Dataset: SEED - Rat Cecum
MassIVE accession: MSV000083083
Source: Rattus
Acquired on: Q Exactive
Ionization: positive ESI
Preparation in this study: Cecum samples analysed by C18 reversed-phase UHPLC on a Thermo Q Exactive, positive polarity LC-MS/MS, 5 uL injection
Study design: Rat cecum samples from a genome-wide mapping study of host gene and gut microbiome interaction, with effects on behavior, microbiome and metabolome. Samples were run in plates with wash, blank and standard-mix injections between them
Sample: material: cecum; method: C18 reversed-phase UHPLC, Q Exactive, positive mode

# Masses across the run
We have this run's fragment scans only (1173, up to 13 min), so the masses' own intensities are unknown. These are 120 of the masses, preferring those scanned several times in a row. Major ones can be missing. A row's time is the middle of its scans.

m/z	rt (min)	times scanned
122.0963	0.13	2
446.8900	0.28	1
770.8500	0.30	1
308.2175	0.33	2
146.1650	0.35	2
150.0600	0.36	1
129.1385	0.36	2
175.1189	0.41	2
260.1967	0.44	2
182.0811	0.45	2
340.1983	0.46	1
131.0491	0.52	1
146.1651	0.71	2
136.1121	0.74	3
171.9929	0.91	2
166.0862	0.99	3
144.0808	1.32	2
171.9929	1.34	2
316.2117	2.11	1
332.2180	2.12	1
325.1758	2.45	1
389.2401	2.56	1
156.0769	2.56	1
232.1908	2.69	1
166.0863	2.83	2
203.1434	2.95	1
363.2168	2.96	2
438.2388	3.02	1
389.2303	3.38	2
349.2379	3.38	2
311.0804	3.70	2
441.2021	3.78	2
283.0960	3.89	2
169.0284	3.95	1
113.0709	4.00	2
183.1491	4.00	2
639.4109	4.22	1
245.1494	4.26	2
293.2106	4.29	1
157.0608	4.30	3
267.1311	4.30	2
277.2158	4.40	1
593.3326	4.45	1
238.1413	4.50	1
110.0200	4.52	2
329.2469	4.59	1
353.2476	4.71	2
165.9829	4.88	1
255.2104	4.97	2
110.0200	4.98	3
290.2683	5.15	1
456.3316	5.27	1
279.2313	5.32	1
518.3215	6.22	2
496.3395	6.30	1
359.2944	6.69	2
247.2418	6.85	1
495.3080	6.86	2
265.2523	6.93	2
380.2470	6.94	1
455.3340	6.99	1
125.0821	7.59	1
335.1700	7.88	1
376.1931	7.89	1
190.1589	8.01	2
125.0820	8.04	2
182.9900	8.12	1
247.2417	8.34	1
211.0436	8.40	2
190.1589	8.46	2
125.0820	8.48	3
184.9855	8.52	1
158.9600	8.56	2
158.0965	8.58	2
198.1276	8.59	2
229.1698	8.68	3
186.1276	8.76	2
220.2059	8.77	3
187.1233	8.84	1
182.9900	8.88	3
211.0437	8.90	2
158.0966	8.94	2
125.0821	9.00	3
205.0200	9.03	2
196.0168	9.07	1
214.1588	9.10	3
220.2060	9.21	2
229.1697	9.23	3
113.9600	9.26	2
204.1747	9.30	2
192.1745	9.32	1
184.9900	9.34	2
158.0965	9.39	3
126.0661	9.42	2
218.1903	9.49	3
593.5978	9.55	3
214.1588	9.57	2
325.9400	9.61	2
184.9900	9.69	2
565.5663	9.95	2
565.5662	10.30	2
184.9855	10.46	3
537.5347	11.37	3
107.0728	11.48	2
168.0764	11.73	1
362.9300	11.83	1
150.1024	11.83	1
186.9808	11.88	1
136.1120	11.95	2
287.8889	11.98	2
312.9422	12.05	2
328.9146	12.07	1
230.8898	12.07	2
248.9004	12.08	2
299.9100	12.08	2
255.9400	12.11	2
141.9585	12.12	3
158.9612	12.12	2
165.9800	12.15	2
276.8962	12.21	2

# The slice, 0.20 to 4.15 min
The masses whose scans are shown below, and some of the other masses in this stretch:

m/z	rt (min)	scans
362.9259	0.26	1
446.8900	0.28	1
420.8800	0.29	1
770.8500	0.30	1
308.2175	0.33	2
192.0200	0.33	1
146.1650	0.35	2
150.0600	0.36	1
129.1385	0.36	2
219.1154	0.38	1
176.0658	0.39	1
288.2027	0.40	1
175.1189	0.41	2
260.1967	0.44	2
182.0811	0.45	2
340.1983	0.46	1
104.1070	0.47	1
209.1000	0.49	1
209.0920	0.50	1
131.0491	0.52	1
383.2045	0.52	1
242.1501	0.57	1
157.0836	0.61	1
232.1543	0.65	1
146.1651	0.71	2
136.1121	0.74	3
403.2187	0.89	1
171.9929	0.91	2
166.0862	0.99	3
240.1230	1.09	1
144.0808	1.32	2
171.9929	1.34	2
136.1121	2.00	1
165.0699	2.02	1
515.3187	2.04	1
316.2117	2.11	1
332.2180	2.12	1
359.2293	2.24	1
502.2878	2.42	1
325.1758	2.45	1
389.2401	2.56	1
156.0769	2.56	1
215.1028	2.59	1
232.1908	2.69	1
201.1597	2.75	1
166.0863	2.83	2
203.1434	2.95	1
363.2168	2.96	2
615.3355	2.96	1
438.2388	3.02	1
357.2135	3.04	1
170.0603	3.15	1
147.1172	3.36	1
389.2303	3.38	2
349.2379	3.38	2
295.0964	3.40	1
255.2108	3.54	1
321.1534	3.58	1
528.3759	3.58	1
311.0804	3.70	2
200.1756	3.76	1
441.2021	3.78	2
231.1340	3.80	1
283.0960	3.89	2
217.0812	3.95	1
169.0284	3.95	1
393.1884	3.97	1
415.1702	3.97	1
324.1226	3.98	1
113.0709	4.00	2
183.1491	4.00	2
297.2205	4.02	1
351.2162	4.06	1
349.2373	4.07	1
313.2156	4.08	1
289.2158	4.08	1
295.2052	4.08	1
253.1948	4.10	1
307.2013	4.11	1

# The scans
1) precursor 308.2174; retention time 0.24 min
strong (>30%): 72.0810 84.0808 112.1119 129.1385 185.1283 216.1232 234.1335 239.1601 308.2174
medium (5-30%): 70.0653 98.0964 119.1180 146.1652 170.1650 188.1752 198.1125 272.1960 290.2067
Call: C13H30N3O5+; most likely C13H29N3O5 as [M+H]+. No structure assigned. Confidence 0.95. Class: Organooxygen compounds.
Peaks: 308.2174 precursor | 290.2067 C13H28N3O4+ (loss of H2O) | 272.1960 C13H26N3O3+ (loss of 2 H2O) | 239.1601 C9H23N2O5+ (loss of C4H7N) | 234.1335 C10H20NO5+ (loss of C3H10N2) | 216.1232 C10H18NO4+ | 198.1125 C10H16NO3+ | 188.1752 C9H22N3O+ (loss of C4H8O4) | 170.1650 C9H20N3+ (loss of C4H10O5) | 146.1652 C7H20N3+ (loss of C6H10O5) | 129.1385 C7H17N2+ (loss of C6H13NO5) | 119.1180 C5H15N2O+ (loss of C8H15NO4) | 112.1119 C7H14N+ (loss of C6H16N2O5) | 98.0964 C6H12N+ | 84.0808 C5H10N+ | 72.0810 C4H10N+ | 70.0653 C4H8N+

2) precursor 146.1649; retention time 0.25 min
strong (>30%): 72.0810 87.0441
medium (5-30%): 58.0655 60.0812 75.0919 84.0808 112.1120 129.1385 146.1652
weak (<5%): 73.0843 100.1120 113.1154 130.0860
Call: [M+H]+, C7H19N3, NCCCCNCCCN, spermidine [level 2] Stereochemistry is not determined.
Peaks: 146.1652 precursor | 129.1385 C7H17N2+ (loss of NH3) | 75.0919 C3H11N2+ (loss of C4H9N) | 72.0810 C4H10N+ (*CCCCN) | 58.0655 C3H8N+ (loss of C4H12N2)

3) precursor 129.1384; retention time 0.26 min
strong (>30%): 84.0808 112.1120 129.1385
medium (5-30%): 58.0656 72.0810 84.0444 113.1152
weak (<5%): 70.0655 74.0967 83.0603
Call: Elutes with scan 2, and together they fit one molecule, C7H19N3, as [M+H]+ there and [M+H-NH3]+ here. That would make the ion C7H17N2+.
Peaks: 129.1385 precursor | 112.1120 C7H14N+ (loss of NH3) | 84.0808 C5H10N+ (loss of C2H7N) | 72.0810 C4H10N+ (loss of C3H7N) | 58.0656 C3H8N+ (loss of C4H9N)

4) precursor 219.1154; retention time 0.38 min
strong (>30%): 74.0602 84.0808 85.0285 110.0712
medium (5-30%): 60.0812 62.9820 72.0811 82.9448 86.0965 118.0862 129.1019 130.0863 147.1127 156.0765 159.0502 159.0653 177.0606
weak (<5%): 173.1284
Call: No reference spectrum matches. No formula scored well. Fragments with one fitting formula: 147.1127 C6H15N2O2+, 130.0863 C6H12NO2+, 129.1019 C6H13N2O+, 118.0862 C5H12NO2+, 86.0965 C5H12N+, 85.0285 C4H5O2+, 84.0808 C5H10N+, 74.0602 C3H8NO+, 72.0811 C4H10N+, 60.0812 C3H10N+. Often a marker: 85.0285 (the acylcarnitine marker), 84.0808 (lysine or pipecolate immonium); isomers are possible.

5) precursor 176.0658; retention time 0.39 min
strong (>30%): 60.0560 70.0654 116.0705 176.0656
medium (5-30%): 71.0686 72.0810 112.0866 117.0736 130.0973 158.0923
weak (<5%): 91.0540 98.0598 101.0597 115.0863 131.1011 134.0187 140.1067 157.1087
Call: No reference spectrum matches. Formula candidates: C5H10N3O4+, score 0.15.

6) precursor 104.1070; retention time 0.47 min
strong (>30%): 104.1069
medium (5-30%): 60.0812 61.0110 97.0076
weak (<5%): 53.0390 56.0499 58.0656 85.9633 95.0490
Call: The ion is C5H14NO+. Confidence 1.00. Class: Organonitrogen compounds. May be an in-source fragment.
Peaks: 104.1069 precursor | 60.0812 C3H10N+ (loss of C2H4O) | 58.0656 C3H8N+ (loss of C2H6O) | 56.0499 C3H6N+ | 53.0390 C4H5+

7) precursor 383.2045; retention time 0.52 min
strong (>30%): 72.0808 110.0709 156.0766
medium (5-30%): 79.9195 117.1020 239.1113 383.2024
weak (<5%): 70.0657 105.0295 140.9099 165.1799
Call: Tentative composition C16H27N6O5+. Confidence 0.61.
Peaks: 383.2024 precursor | 156.0766 C6H10N3O2+ | 117.1020 C5H13N2O+ | 110.0709 C5H8N3+ | 105.0295 C2H5N2O3+ | 72.0808 C4H10N+

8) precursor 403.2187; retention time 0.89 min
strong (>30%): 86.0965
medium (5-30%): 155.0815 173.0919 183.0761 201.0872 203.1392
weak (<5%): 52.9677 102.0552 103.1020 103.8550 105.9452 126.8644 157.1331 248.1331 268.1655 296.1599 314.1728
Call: C17H31N4O7+; most likely C17H30N4O7 as [M+H]+. No structure assigned. Confidence 0.97.
Peaks: 268.1655 C13H22N3O3+ (loss of C4H9NO4) | 203.1392 C9H19N2O3+ | 201.0872 C8H13N2O4+ | 183.0761 C8H11N2O3+ | 173.0919 C7H13N2O3+ | 157.1331 C8H17N2O+ | 155.0815 C7H11N2O2+ | 86.0965 C5H12N+

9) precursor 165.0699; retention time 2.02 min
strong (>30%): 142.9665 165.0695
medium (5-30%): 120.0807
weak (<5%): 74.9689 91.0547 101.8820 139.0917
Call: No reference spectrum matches. No formula scored well. Fragments with one fitting formula: 91.0547 C7H7+.

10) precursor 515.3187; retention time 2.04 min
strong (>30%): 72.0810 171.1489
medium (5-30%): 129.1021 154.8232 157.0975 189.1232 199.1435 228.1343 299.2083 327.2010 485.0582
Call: C23H43N6O7+; most likely C23H42N6O7 as [M+H]+. No structure assigned. Confidence 0.93.
Peaks: 299.2083 C14H27N4O3+ | 228.1343 C10H18N3O3+ | 199.1435 C10H19N2O2+ | 189.1232 C8H17N2O3+ | 171.1489 C9H19N2O+ | 157.0975 C7H13N2O2+ | 129.1021 C6H13N2O+ | 72.0810 C4H10N+

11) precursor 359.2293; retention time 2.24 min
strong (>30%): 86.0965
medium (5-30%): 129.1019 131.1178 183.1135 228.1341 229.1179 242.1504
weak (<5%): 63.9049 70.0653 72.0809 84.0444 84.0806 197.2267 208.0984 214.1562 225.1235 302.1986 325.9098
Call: Tentatively Ile-Gln-Val, CCC(C)C(N)C(=O)NC(CCC(N)=O)C(=O)NC(C(=O)O)C(C)C or a related isomer (C16H30N4O5, [M+H]+). Confidence 0.52.
Peaks: 242.1504 C11H20N3O3+ (loss of C5H11NO2) | 229.1179 C10H17N2O4+ (loss of C6H14N2O) | 228.1341 C10H18N3O3+ (loss of C6H13NO2) | 225.1235 C11H17N2O3+ (loss of C5H14N2O2) | 183.1135 C9H15N2O2+ (loss of C7H16N2O3) | 131.1178 C6H15N2O+ | 129.1019 C6H13N2O+ | 86.0965 C5H12N+ | 72.0809 C4H10N+
Chance of each structure for C16H30N4O5 [M+H]+: Ile-Gln-Val, CCC(C)C(N)C(=O)NC(CCC(N)=O)C(=O)NC(C(=O)O)C(C)C 0.38 | Leu-Gln-Val, CC(C)CC(N)C(=O)NC(CCC(N)=O)C(=O)NC(C(=O)O)C(C)C 0.11 | something else 0.51

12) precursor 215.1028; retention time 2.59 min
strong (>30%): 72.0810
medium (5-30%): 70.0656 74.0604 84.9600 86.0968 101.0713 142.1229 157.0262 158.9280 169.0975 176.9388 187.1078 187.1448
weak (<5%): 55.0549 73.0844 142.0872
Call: The ion is C9H15N2O4+. Confidence 0.99. Class: Carboxylic acids and derivatives.
Peaks: 187.1078 C8H15N2O3+ (loss of CO) | 169.0975 C8H13N2O2+ (loss of CH2O2) | 142.0872 C7H12NO2+ (loss of C2H3NO2) | 101.0713 C4H9N2O+ (loss of C5H6O3) | 86.0968 C5H12N+ (loss of C4H3NO4) | 74.0604 C3H8NO+ (loss of C6H7NO3) | 72.0810 C4H10N+ (loss of C5H5NO4) | 70.0656 C4H8N+ (loss of C5H7NO4) | 55.0549 C4H7+ (loss of C5H8N2O4)

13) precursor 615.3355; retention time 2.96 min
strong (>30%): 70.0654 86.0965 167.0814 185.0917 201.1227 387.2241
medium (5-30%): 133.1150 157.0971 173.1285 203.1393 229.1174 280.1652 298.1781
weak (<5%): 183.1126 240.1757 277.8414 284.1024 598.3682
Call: C27H47N6O10+; most likely C27H46N6O10 as [M+H]+. No structure assigned. Confidence 0.99.
Peaks: 387.2241 C17H31N4O6+ | 284.1024 C15H14N3O3+ | 280.1652 C14H22N3O3+ | 229.1174 C10H17N2O4+ | 203.1393 C9H19N2O3+ | 201.1227 C9H17N2O3+ | 185.0917 C8H13N2O3+ | 183.1126 C9H15N2O2+ | 173.1285 C8H17N2O2+ | 167.0814 C8H11N2O2+ | 157.0971 C7H13N2O2+ | 86.0965 C5H12N+ | 70.0654 C4H8N+

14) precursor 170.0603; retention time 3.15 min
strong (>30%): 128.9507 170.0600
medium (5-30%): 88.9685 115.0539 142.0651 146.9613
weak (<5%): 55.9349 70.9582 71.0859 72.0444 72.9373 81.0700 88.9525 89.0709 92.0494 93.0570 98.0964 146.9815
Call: The ion is C11H8NO+.

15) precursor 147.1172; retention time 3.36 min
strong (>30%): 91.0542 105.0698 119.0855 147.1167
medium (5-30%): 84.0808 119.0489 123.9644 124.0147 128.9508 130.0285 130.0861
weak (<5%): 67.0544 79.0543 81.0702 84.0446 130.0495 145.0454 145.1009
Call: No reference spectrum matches. No formula scored well. Losses from the precursor: C2H4 to 119.0855, C3H6 to 105.0698, C4H8 to 91.0542. Fragments with one fitting formula: 145.1009 C11H13+, 119.0855 C9H11+, 105.0698 C8H9+, 91.0542 C7H7+, 79.0543 C6H7+, 67.0544 C5H7+. Often a marker: 91.0542 (benzyl or tropylium); isomers are possible.

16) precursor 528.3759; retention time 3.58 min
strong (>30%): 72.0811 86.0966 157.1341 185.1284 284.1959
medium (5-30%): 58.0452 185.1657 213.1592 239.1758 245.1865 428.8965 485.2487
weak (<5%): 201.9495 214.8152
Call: C26H50N5O6+; most likely C26H49N5O6 as [M+H]+. No structure assigned. Confidence 0.99.
Peaks: 284.1959 C14H26N3O3+ | 245.1865 C12H25N2O3+ | 239.1758 C13H23N2O2+ | 213.1592 C11H21N2O2+ | 185.1657 C10H21N2O+ | 185.1284 C9H17N2O2+ | 157.1341 C8H17N2O+ | 86.0966 C5H12N+ | 72.0811 C4H10N+

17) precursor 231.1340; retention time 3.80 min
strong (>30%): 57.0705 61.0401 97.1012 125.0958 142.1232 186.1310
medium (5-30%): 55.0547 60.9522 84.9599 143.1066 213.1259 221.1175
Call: C10H19N2O4+; most likely C10H18N2O4 as [M+H]+. No structure assigned. Confidence 0.97.
Peaks: 143.1066 C8H15O2+ (loss of C2H4N2O2) | 142.1232 C8H16NO+ (loss of C2H3NO3) | 125.0958 C8H13O+ (loss of C2H6N2O3) | 97.1012 C7H13+ (loss of C3H6N2O4) | 57.0705 C4H9+ (loss of C6H10N2O4) | 55.0547 C4H7+ (loss of C6H12N2O4)

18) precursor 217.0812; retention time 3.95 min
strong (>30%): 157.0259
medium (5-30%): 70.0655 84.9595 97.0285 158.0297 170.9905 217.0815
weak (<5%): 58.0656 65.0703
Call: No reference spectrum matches. No formula scored well. Fragments with one fitting formula: 97.0285 C5H5O2+, 70.0655 C4H8N+.

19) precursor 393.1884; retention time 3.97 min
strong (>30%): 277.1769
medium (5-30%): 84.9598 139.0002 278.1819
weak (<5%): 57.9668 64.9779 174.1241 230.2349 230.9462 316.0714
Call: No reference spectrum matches. Formula candidates: C19H30NaO7+, score 0.10.

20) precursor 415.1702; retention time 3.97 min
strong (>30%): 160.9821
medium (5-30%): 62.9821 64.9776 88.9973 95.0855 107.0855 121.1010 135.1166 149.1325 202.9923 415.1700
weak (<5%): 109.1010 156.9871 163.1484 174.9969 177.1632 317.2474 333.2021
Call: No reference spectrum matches. No formula scored well. Fragments with one fitting formula: 149.1325 C11H17+, 135.1166 C10H15+, 121.1010 C9H13+, 107.0855 C8H11+, 95.0855 C7H11+.

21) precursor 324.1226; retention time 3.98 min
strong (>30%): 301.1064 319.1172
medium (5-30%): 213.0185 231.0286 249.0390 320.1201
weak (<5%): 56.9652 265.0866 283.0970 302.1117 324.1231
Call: The ion is C19H18NO4+. This ion alone may not settle the call. Some main peaks are unassigned, so the spectrum may be mixed.

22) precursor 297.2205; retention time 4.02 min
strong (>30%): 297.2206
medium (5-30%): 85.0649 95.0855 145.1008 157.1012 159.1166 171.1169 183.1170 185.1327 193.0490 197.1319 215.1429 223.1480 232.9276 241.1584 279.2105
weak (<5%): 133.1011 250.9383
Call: The ion is C21H29O+. Confidence 0.99.
Peaks: 297.2206 precursor | 279.2105 C21H27+ (loss of H2O) | 241.1584 C17H21O+ (loss of C4H8) | 223.1480 C17H19+ (loss of C4H10O) | 215.1429 C15H19O+ (loss of C6H10) | 197.1319 C15H17+ (loss of C6H12O) | 185.1327 C14H17+ (loss of C7H12O) | 183.1170 C14H15+ (loss of C7H14O) | 171.1169 C13H15+ (loss of C8H14O) | 159.1166 C12H15+ (loss of C9H14O) | 157.1012 C12H13+ (loss of C9H16O) | 145.1008 C11H13+ (loss of C10H16O) | 133.1011 C10H13+ (loss of C11H16O) | 95.0855 C7H11+ | 85.0649 C5H9O+

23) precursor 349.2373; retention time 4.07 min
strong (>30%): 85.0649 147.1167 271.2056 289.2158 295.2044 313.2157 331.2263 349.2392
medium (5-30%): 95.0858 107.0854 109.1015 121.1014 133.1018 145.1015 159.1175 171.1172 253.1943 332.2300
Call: C21H33O4+; most likely C21H32O4 as [M+H]+. No structure assigned. Confidence 0.94. Class: Steroids and steroid derivatives.
Peaks: 349.2392 precursor | 331.2263 C21H31O3+ (loss of H2O) | 313.2157 C21H29O2+ (loss of 2 H2O) | 295.2044 C21H27O+ (loss of 3 H2O) | 289.2158 C19H29O2+ (loss of C2H4O2) | 271.2056 C19H27O+ (loss of C2H6O3) | 253.1943 C19H25+ | 171.1172 C13H15+ (loss of C8H18O4) | 159.1175 C12H15+ (loss of C9H18O4) | 147.1167 C11H15+ | 145.1015 C11H13+ | 133.1018 C10H13+ | 121.1014 C9H13+ | 109.1015 C8H13+ | 107.0854 C8H11+ | 95.0858 C7H11+ | 85.0649 C5H9O+
Chance of each structure for C21H32O4 [M+H]+: CC(=O)C1(O)CCC2C3CCC4CC(O)CCC4(C)C3C(=O)CC21C 0.35 | CC(=O)C1CCC2C3CCC4CC(O)C(O)CC4(C)C3C(=O)CC12C 0.09 | Alfadolone, CC12CC(=O)C3C(CCC4CC(O)CCC43C)C1CCC2C(=O)CO 0.08 | CC(=O)C1CCC2C3CCC4CC(=O)C(O)(O)CC4(C)C3CCC12C 0.04 | CC(=O)C1CCC2C3CCC4CC5(O)CCC4(C)C3(O5)C(O)CC12C 0.03 | something else 0.41

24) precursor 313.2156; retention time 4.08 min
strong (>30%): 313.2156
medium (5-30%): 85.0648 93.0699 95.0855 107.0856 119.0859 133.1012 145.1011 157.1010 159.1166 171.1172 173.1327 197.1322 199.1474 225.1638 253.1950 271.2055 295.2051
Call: Comes out with scan 23, and the two masses fit one molecule, C21H32O4, as [M+H]+ there and [M+H-2H2O]+ here. So this ion is probably C21H29O2+.
Peaks: 313.2156 precursor | 295.2051 C21H27O+ (loss of H2O) | 271.2055 C19H27O+ (loss of C2H2O) | 253.1950 C19H25+ (loss of C2H4O2) | 225.1638 C17H21+ (loss of C4H8O2) | 199.1474 C15H19+ (loss of C6H10O2) | 197.1322 C15H17+ (loss of C6H12O2) | 173.1327 C13H17+ (loss of C8H12O2) | 171.1172 C13H15+ (loss of C8H14O2) | 159.1166 C12H15+ (loss of C9H14O2) | 157.1010 C12H13+ (loss of C9H16O2) | 145.1011 C11H13+ (loss of C10H16O2) | 133.1012 C10H13+ (loss of C11H16O2) | 119.0859 C9H11+ (loss of C12H18O2) | 107.0856 C8H11+ | 95.0855 C7H11+ | 93.0699 C7H9+ | 85.0648 C5H9O+

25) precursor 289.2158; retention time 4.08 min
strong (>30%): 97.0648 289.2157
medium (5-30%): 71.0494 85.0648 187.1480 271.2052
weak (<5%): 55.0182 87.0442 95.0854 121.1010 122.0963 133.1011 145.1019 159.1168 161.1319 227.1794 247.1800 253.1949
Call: The ion is C19H29O2+. Confidence 1.00.
Peaks: 289.2157 precursor | 271.2052 C19H27O+ (loss of H2O) | 253.1949 C19H25+ (loss of 2 H2O) | 227.1794 C17H23+ (loss of C2H6O2) | 187.1480 C14H19+ (loss of C5H10O2) | 161.1319 C12H17+ (loss of C7H12O2) | 159.1168 C12H15+ (loss of C7H14O2) | 145.1019 C11H13+ (loss of C8H16O2) | 133.1011 C10H13+ (loss of C9H16O2) | 121.1010 C9H13+ (loss of C10H16O2) | 97.0648 C6H9O+ (loss of C13H20O) | 95.0854 C7H11+ (loss of C12H18O2) | 87.0442 C4H7O2+ | 85.0648 C5H9O+ | 71.0494 C4H7O+ | 55.0182 C3H3O+

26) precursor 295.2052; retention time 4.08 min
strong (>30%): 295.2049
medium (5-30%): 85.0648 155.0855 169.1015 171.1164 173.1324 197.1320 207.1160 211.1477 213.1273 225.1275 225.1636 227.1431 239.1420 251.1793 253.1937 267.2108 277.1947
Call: The ion is C21H27O+. Confidence 0.92.
Peaks: 295.2049 precursor | 277.1947 C21H25+ (loss of H2O) | 267.2108 C20H27+ (loss of CO) | 251.1793 C19H23+ (loss of C2H4O) | 239.1420 C17H19O+ (loss of C4H8) | 227.1431 C16H19O+ (loss of C5H8) | 225.1636 C17H21+ (loss of C4H6O) | 225.1275 C16H17O+ (loss of C5H10) | 213.1273 C15H17O+ (loss of C6H10) | 211.1477 C16H19+ (loss of C5H8O) | 207.1160 C16H15+ (loss of C5H12O) | 197.1320 C15H17+ (loss of C6H10O) | 173.1324 C13H17+ (loss of C8H10O) | 171.1164 C13H15+ (loss of C8H12O) | 169.1015 C13H13+ (loss of C8H14O) | 155.0855 C12H11+ (loss of C9H16O) | 85.0648 C5H9O+

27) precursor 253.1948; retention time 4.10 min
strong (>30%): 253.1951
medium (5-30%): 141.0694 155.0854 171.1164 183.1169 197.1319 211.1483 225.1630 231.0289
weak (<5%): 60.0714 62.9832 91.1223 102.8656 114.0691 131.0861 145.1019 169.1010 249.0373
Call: The ion is C19H25+. Confidence 1.00.
Peaks: 253.1951 precursor | 225.1630 C17H21+ (loss of C2H4) | 211.1483 C16H19+ (loss of C3H6) | 197.1319 C15H17+ (loss of C4H8) | 183.1169 C14H15+ (loss of C5H10) | 171.1164 C13H15+ (loss of C6H10) | 169.1010 C13H13+ (loss of C6H12) | 155.0854 C12H11+ (loss of C7H14) | 145.1019 C11H13+ (loss of C8H12) | 141.0694 C11H9+ (loss of C8H16) | 131.0861 C10H11+ (loss of C9H14)

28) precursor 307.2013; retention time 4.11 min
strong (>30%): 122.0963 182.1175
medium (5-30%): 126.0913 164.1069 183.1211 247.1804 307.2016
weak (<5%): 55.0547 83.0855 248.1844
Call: Tentative composition C17H27N2O3+. Confidence 0.51.
Peaks: 307.2016 precursor | 247.1804 C15H23N2O+ (loss of C2H4O2) | 182.1175 C10H16NO2+ (loss of C7H11NO) | 164.1069 C10H14NO+ (loss of C7H13NO2) | 126.0913 C7H12NO+ (loss of C10H15NO2) | 122.0963 C8H12N+ (loss of C9H15NO3) | 83.0855 C6H11+

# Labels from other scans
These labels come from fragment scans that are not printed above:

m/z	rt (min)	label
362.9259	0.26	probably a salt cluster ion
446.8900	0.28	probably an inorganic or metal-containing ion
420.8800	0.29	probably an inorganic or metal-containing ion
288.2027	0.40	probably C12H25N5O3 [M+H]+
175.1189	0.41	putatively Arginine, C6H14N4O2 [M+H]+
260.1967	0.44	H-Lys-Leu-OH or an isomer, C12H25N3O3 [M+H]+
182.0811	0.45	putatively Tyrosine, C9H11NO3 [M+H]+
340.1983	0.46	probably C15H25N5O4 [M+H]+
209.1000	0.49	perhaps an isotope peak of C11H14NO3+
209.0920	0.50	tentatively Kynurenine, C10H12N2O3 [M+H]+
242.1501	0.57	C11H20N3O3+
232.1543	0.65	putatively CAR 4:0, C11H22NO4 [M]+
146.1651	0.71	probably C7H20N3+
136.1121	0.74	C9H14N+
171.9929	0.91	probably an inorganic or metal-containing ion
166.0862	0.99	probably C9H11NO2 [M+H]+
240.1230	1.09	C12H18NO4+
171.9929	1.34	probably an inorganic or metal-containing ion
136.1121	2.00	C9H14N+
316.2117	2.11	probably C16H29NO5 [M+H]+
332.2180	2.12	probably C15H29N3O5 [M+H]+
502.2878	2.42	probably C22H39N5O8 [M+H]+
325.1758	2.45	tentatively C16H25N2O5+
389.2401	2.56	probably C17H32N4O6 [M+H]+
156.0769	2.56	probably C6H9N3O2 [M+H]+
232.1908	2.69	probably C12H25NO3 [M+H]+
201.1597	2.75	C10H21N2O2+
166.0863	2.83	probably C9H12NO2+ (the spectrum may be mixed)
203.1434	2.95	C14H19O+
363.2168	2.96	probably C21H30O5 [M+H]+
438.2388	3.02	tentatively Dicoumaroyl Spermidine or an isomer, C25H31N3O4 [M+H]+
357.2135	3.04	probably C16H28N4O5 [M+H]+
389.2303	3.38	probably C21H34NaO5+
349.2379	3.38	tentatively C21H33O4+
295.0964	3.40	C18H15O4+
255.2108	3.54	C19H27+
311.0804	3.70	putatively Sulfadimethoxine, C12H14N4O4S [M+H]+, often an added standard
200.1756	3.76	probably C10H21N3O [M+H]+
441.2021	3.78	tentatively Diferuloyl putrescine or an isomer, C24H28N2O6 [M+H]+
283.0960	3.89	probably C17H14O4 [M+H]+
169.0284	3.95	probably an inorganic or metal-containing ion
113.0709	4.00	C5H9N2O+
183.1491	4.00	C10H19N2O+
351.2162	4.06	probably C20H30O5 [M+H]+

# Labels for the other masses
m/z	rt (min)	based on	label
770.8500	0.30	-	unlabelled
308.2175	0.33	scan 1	probably C13H29N3O5 [M+H]+
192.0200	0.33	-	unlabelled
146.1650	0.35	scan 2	putatively spermidine, C7H19N3 [M+H]+
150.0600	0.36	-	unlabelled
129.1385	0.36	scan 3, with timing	probably [M+H-NH3]+ of the molecule that gives 146.1650 (putatively spermidine)
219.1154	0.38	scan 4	unlabelled
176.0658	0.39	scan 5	unlabelled
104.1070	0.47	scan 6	C5H14NO+
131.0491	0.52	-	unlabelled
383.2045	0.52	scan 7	tentatively C16H27N6O5+
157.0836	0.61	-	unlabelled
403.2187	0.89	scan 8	probably C17H30N4O7 [M+H]+
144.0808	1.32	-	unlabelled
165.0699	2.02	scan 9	unlabelled
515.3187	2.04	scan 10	probably C23H42N6O7 [M+H]+
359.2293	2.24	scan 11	tentatively Ile-Gln-Val or an isomer, C16H30N4O5 [M+H]+
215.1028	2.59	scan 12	C9H15N2O4+
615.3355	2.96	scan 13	probably C27H46N6O10 [M+H]+
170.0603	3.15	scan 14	probably C11H8NO+
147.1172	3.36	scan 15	unlabelled
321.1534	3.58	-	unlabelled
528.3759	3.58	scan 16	probably C26H49N5O6 [M+H]+
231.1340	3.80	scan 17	probably C10H18N2O4 [M+H]+
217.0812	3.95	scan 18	unlabelled
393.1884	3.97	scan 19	unlabelled
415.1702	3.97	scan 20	unlabelled
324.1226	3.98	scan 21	probably C19H18NO4+ (the spectrum may be mixed)
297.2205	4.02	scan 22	C21H29O+
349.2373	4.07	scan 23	probably C21H32O4 [M+H]+
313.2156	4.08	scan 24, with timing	probably [M+H-2H2O]+ of the molecule that gives 349.2373 (C21H32O4)
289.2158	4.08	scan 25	C19H29O2+
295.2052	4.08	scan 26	C21H27O+
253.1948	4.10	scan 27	C19H25+
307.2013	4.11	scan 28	tentatively C17H27N2O3+

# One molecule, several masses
- At 0.35 min, 2 masses probably come from one molecule, putatively spermidine (C7H19N3): 146.1650 [M+H]+ and 129.1385 [M+H-NH3]+.
- At 4.07 min, 2 masses probably come from one molecule, C21H32O4: 349.2373 [M+H]+ and 313.2156 [M+H-2H2O]+.